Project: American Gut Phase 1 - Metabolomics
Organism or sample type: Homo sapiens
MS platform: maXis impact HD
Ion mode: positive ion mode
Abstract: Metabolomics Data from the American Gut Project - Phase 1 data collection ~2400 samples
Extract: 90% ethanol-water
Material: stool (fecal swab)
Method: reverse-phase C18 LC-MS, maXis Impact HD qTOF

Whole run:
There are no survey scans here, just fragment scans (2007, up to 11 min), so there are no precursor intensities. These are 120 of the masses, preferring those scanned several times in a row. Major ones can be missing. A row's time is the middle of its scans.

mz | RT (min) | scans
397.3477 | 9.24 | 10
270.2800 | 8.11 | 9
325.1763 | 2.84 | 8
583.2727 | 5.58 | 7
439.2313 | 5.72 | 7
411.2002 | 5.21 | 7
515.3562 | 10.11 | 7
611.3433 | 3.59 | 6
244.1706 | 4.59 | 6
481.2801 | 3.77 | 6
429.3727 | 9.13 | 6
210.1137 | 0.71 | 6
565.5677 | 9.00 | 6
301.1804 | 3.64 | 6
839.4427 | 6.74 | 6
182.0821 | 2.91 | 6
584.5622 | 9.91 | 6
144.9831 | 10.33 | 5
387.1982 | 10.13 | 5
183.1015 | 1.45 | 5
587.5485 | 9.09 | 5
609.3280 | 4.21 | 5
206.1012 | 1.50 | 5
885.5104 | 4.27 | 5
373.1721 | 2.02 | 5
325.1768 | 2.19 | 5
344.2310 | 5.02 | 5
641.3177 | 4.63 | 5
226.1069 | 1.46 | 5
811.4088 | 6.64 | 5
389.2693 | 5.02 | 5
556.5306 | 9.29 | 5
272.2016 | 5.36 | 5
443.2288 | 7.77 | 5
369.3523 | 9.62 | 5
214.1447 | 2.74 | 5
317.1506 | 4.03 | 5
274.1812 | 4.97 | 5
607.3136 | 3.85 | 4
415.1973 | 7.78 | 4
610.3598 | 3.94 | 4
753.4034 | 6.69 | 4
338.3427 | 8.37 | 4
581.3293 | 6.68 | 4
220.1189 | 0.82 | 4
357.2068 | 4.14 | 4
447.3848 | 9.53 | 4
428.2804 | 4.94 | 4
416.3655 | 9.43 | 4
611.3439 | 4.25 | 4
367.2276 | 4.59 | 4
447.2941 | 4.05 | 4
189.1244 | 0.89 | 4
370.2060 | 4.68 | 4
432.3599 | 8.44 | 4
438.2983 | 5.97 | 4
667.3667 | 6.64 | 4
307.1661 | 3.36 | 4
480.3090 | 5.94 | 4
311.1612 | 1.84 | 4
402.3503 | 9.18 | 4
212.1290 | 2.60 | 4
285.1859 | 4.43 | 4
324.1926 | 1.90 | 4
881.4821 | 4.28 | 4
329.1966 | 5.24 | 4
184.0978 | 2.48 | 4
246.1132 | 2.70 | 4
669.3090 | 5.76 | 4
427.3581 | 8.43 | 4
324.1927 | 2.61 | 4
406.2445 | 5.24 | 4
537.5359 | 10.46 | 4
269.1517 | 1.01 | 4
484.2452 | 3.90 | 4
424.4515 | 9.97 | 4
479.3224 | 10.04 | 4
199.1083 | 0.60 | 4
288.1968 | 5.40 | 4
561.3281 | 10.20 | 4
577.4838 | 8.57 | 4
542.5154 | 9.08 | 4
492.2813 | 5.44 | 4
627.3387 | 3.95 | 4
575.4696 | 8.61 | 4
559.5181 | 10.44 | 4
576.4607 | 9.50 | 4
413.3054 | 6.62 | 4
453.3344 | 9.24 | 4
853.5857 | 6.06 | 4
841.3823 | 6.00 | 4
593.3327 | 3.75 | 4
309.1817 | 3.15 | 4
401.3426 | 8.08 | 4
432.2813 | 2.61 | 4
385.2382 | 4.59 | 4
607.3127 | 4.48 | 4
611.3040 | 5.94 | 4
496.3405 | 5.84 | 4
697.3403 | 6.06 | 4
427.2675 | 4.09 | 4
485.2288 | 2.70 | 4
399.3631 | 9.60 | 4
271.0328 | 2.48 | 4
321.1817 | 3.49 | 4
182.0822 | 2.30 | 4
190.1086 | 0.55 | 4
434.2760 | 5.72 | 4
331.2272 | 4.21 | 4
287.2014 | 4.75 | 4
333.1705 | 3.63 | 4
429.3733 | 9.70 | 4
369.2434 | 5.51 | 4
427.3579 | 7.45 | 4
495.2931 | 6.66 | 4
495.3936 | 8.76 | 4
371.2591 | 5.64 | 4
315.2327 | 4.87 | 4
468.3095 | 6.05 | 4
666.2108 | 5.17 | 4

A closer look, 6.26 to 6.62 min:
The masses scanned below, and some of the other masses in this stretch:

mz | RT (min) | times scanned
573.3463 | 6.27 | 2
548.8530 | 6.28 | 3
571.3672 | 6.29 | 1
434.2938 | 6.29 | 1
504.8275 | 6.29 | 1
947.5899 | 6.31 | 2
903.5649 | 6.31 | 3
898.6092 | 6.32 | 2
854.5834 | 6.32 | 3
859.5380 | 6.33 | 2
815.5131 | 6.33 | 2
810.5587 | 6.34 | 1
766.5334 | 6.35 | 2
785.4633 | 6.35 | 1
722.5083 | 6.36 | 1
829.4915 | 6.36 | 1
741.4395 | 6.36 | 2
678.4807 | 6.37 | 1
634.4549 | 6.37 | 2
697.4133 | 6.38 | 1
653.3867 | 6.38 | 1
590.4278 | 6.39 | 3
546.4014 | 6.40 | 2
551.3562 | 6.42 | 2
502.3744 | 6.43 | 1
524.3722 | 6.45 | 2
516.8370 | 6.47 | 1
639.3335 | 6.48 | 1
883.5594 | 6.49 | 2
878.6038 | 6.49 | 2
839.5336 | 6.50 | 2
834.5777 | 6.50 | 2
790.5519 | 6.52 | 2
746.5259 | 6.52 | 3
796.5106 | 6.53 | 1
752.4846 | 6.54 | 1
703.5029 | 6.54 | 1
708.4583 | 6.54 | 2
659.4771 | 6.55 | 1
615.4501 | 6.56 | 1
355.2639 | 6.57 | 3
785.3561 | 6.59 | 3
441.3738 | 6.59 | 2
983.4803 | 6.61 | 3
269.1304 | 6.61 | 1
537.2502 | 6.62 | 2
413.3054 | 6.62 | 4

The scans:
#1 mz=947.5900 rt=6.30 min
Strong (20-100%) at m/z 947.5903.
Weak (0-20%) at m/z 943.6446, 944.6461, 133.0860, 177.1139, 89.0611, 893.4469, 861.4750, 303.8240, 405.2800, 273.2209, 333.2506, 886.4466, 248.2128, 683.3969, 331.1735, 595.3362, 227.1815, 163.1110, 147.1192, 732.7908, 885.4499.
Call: No confident formula. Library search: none.

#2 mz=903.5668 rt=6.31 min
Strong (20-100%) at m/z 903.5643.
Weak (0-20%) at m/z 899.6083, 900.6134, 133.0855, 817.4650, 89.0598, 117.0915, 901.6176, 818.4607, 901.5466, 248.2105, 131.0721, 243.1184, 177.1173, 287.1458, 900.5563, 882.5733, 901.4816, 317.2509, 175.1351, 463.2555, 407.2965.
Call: Small ions: 89.0598 C4H9O2+. Commonly read as 89.0598 (polyethylene glycol unit), though other structures fit. No confident formula. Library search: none.

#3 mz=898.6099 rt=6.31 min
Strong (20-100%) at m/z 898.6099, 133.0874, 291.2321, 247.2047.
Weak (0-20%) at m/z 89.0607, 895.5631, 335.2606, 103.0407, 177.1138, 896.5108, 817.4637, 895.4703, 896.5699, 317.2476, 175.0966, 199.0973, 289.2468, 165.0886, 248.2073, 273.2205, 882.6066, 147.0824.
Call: Best ion formula, uncertain: C45H88NO16+. A better scan would help confirm this. (p = 0.73).
Structure candidates for C45H84O16 [M+NH4]+, most likely first:
CCCCCCCCCc1ccc(OCCOCCOCCOCCOCCOCCOCCOCCOCCOCCOCCOCCOCCOCCOCCO)cc1 (0.27)
CCCCCCCCCc1ccccc1OCCOCCOCCOCCOCCOCCOCCOCCOCCOCCOCCOCCOCCOCCOCCO (0.03)
something else (0.70)

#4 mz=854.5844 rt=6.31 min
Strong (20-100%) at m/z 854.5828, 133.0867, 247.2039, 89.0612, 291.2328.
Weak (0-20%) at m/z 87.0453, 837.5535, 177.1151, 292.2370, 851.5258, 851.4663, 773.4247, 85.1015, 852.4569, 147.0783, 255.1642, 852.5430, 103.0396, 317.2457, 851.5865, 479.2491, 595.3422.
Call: Small ions: 133.0867 C6H13O3+, 103.0396 C4H7O3+, 87.0453 C4H7O2+, 85.1015 C6H13+. Commonly read as 133.0867 (polyethylene glycol unit), though other structures fit. No confident formula. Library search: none.

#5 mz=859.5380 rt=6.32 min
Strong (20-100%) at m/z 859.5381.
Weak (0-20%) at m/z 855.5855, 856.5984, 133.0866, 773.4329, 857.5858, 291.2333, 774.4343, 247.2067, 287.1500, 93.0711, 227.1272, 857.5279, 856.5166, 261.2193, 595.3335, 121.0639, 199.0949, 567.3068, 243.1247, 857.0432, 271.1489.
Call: Small ions: 133.0866 C6H13O3+, 93.0711 C7H9+. Commonly read as 133.0866 (polyethylene glycol unit), though other structures fit. No confident formula. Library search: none.

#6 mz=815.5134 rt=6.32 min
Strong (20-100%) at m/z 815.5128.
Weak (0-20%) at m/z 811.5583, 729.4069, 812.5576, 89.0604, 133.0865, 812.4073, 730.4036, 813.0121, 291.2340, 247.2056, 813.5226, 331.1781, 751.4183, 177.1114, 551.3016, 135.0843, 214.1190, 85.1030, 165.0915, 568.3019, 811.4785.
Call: Best ion formula, uncertain: C41H76NaO14+. Another ion of the same compound would help confirm this.

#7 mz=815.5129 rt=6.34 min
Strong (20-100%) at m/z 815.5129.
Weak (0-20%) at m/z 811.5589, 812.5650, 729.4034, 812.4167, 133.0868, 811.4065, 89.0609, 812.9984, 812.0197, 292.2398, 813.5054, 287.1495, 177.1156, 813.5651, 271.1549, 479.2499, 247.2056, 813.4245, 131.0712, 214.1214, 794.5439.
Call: Best ion formula, uncertain: C41H76NaO14+. Another ion of the same compound would help confirm this.

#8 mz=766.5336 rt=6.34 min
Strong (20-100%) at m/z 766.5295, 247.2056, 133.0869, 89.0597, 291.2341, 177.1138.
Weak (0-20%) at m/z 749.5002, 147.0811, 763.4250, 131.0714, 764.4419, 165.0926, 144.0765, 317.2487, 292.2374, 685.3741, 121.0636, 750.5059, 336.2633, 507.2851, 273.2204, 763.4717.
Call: Small ions: 165.0926 C10H13O2+, 133.0869 C6H13O3+, 131.0714 C6H11O3+, 89.0597 C4H9O2+. Commonly read as 133.0869 (polyethylene glycol unit), 89.0597 (polyethylene glycol unit), though other structures fit. No confident formula. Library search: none.

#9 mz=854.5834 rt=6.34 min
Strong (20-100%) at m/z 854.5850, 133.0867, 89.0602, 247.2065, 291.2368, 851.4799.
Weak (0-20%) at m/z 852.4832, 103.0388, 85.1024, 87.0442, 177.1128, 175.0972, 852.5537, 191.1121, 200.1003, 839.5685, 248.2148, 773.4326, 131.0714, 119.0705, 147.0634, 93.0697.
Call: Peaks explained: 133.0867 C6H13O3+, 89.0602 C4H9O2+. Likely formula C43H80O15 ([M+NH4]+, ion C43H84NO15+). (p = 0.72).
Structure candidates for C43H80O15 [M+NH4]+, most likely first:
CCCCCCCCCc1ccc(OCCOCCOCCOCCOCCOCCOCCOCCOCCOCCOCCOCCOCCOCCO)cc1 (0.41)
CCCCCCC(C)(C)c1ccc(OCCOCCOCCOCCOCCOCCOCCOCCOCCOCCOCCOCCOCCOCCO)cc1 (0.19)
something else (0.40)

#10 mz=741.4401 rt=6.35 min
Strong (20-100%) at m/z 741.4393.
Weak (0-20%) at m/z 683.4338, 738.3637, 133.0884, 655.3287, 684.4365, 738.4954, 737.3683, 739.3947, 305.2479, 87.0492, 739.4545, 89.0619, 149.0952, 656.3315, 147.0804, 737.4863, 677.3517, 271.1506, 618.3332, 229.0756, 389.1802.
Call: Best ion formula, uncertain: C37H66NaO13+. Another ion of the same compound would help confirm this.

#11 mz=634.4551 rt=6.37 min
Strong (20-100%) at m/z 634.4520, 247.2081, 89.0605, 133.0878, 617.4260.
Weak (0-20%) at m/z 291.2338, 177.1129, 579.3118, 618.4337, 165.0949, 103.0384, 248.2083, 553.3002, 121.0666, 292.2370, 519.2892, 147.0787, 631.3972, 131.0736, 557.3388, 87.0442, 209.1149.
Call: Small ions: 89.0605 C4H9O2+, 87.0442 C4H7O2+. Commonly read as 89.0605 (polyethylene glycol unit), though other structures fit. No confident formula. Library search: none.

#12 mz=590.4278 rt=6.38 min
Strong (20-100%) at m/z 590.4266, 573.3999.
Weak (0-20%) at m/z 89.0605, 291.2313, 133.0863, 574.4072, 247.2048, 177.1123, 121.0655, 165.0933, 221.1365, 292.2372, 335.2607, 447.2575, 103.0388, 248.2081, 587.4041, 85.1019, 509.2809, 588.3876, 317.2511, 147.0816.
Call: Composition C31H60NO9+; not identified further. A better scan would help confirm this.

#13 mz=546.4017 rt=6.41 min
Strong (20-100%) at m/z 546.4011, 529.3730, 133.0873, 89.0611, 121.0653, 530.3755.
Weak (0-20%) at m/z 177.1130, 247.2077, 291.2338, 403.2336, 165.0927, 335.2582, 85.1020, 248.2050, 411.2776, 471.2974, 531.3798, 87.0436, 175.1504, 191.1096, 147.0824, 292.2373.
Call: Assigned product ions: 291.2338 C19H31O2+, 247.2077 C17H27O+, 121.0653 C8H9O+. Best ion formula, uncertain: C29H56NO8+. (p = 0.89)

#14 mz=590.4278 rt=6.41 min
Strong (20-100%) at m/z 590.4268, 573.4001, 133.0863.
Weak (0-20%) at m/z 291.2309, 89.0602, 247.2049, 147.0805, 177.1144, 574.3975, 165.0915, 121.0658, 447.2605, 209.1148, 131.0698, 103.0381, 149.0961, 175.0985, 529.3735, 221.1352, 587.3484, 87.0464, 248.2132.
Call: Best ion formula, uncertain: C31H60NO9+. (p = 0.79)

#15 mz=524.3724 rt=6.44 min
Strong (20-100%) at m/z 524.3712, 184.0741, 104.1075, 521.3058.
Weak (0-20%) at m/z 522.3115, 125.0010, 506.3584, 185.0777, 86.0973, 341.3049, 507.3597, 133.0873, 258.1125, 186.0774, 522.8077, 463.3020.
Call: Peaks explained: 184.0741 C5H15NO4P+, 125.0010 C2H6O4P+, 104.1075 C5H14NO+. Fragments are those of a lysophosphatidylcholine. Mass fits LPC 18:0, C26H54NO7P, as [M+H]+.

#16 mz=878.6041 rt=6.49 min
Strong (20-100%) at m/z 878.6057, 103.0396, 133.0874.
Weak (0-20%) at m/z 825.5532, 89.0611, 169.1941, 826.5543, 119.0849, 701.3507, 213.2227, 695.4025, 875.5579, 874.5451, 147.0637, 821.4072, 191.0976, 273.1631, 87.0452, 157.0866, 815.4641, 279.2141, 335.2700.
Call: Small ions: 133.0874 C6H13O3+, 103.0396 C4H7O3+, 87.0452 C4H7O2+. Commonly read as 133.0874 (polyethylene glycol unit), though other structures fit. No confident formula. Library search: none.

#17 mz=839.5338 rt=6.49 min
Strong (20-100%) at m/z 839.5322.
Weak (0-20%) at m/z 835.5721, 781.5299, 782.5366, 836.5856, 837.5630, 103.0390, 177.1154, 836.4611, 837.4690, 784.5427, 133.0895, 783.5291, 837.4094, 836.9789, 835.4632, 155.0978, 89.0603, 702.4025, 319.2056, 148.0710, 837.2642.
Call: Small ions: 103.0390 C4H7O3+, 89.0603 C4H9O2+. No confident formula. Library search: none.

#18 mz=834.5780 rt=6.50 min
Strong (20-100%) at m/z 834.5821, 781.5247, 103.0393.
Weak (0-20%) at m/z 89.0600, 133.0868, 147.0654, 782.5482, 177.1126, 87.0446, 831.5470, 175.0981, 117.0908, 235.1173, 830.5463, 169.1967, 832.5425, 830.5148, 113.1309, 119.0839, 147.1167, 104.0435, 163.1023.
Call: Small ions: 169.1967 C12H25+, 133.0868 C6H13O3+, 103.0393 C4H7O3+, 89.0600 C4H9O2+, 87.0446 C4H7O2+. Commonly read as 133.0868 (polyethylene glycol unit), 89.0600 (polyethylene glycol unit), though other structures fit. No confident formula. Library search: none.

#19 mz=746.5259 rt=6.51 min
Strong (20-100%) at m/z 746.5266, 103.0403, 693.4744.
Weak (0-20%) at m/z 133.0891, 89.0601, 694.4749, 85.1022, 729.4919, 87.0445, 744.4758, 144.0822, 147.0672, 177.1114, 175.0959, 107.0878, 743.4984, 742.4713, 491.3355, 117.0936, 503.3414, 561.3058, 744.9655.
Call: Fragment formulas: 103.0403 C4H7O3+, 89.0601 C4H9O2+, 87.0445 C4H7O2+, 85.1022 C6H13+. Best ion formula, uncertain: C36H76NO14+. (p = 0.58)

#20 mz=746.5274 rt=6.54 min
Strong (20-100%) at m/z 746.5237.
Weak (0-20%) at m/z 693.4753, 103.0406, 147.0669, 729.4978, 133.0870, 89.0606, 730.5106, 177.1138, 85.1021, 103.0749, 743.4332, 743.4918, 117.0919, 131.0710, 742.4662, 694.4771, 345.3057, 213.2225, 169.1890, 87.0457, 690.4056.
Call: Small ions: 133.0870 C6H13O3+, 131.0710 C6H11O3+, 117.0919 C6H13O2+, 89.0606 C4H9O2+, 85.1021 C6H13+. Commonly read as 133.0870 (polyethylene glycol unit), 89.0606 (polyethylene glycol unit), though other structures fit. No confident formula. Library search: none.

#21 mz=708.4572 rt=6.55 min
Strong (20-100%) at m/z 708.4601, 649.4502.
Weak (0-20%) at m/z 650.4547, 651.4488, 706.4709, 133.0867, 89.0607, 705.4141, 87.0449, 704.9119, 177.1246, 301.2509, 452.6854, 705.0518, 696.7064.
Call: Small ions: 133.0867 C6H13O3+, 89.0607 C4H9O2+, 87.0449 C4H7O2+. No confident formula. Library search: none.

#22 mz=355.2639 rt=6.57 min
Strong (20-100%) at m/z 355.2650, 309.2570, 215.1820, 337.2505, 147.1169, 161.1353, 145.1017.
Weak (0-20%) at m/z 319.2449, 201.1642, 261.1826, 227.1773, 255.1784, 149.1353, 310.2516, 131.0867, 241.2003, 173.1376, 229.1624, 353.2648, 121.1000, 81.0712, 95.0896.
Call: Losses from the precursor: 2 H2O to 319.2449. Composition C24H35O2+; not identified further.

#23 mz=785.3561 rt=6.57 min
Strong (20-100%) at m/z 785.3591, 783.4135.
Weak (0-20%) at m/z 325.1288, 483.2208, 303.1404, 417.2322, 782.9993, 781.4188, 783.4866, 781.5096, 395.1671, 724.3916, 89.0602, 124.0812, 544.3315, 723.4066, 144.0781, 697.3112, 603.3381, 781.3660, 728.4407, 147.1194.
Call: Small ions: 89.0602 C4H9O2+. Commonly read as 89.0602 (polyethylene glycol unit), though other structures fit. No confident formula. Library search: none.

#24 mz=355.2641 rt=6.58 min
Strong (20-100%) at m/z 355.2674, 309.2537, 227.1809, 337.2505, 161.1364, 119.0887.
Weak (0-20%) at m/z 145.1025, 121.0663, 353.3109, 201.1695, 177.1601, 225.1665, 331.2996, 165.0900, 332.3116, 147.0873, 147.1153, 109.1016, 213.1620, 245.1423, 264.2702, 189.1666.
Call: Composition C24H35O2+; not identified further.

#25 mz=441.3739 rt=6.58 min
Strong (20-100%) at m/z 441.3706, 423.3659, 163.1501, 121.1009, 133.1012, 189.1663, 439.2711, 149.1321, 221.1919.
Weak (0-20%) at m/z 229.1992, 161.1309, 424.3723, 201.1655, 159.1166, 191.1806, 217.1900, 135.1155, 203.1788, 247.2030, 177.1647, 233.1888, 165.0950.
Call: Losses from the precursor: H2O to 423.3659. Small ions: 133.1012 C10H13+. No confident formula. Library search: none.

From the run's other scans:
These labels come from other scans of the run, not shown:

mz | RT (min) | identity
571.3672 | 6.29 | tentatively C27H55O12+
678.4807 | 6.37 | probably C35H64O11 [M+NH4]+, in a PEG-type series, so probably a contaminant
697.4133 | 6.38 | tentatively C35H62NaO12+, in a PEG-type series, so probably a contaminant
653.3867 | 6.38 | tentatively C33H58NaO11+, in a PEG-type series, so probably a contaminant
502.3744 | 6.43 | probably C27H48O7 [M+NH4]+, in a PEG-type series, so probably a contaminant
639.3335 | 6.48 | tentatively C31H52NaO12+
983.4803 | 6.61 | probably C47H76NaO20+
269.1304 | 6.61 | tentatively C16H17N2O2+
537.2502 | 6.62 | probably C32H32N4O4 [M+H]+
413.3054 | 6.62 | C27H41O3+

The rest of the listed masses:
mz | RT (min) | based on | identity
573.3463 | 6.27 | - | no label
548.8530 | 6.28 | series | probably a PEG-type polymer or detergent, in a series 44.026 Da apart in neutral mass
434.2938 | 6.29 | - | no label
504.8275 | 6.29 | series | probably a PEG-type polymer or detergent, in a series 44.026 Da apart in neutral mass
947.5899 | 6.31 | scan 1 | no label
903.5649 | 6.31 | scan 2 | no label
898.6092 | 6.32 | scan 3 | tentatively C45H88NO16+, in a PEG-type series, so probably a contaminant
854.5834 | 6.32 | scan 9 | probably C43H80O15 [M+NH4]+, in a PEG-type series, so probably a contaminant
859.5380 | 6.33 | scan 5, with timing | probably [M+Na]+ of the molecule that gives 854.5834 (C43H80O15), in a PEG-type series, so probably a contaminant
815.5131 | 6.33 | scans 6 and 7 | tentatively C41H76NaO14+
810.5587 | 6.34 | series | probably a PEG-type polymer or detergent, in a series 44.026 Da apart in neutral mass
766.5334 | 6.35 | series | probably a PEG-type polymer or detergent, in a series 44.026 Da apart in neutral mass
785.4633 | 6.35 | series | probably a PEG-type polymer or detergent, in a series 44.026 Da apart in neutral mass
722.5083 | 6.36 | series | probably a PEG-type polymer or detergent, in a series 44.026 Da apart in neutral mass
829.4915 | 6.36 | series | probably a PEG-type polymer or detergent, in a series 44.026 Da apart in neutral mass
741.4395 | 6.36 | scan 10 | tentatively C37H66NaO13+, in a PEG-type series, so probably a contaminant
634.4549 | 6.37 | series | probably a PEG-type polymer or detergent, in a series 44.026 Da apart in neutral mass
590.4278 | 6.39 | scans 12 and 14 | probably C31H60NO9+, in a PEG-type series, so probably a contaminant
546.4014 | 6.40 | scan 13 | tentatively C29H56NO8+, in a PEG-type series, so probably a contaminant
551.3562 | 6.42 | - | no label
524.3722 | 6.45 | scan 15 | LPC 18:0, C26H54NO7P [M+H]+
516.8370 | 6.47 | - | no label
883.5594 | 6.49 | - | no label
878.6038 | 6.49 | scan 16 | no label
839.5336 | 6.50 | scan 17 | no label
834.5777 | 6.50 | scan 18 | no label
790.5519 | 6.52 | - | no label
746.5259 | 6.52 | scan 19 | tentatively C36H76NO14+
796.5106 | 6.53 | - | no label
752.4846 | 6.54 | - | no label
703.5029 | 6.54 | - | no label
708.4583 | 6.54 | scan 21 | no label
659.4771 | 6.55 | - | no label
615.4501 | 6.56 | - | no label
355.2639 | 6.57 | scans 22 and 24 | probably C24H35O2+
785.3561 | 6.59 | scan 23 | no label
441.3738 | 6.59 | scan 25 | no label

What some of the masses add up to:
- At 6.32 min, 2 masses probably come from one molecule, C43H80O15, in a PEG-type series, so probably a contaminant: 854.5834 [M+NH4]+ and 859.5380 [M+Na]+.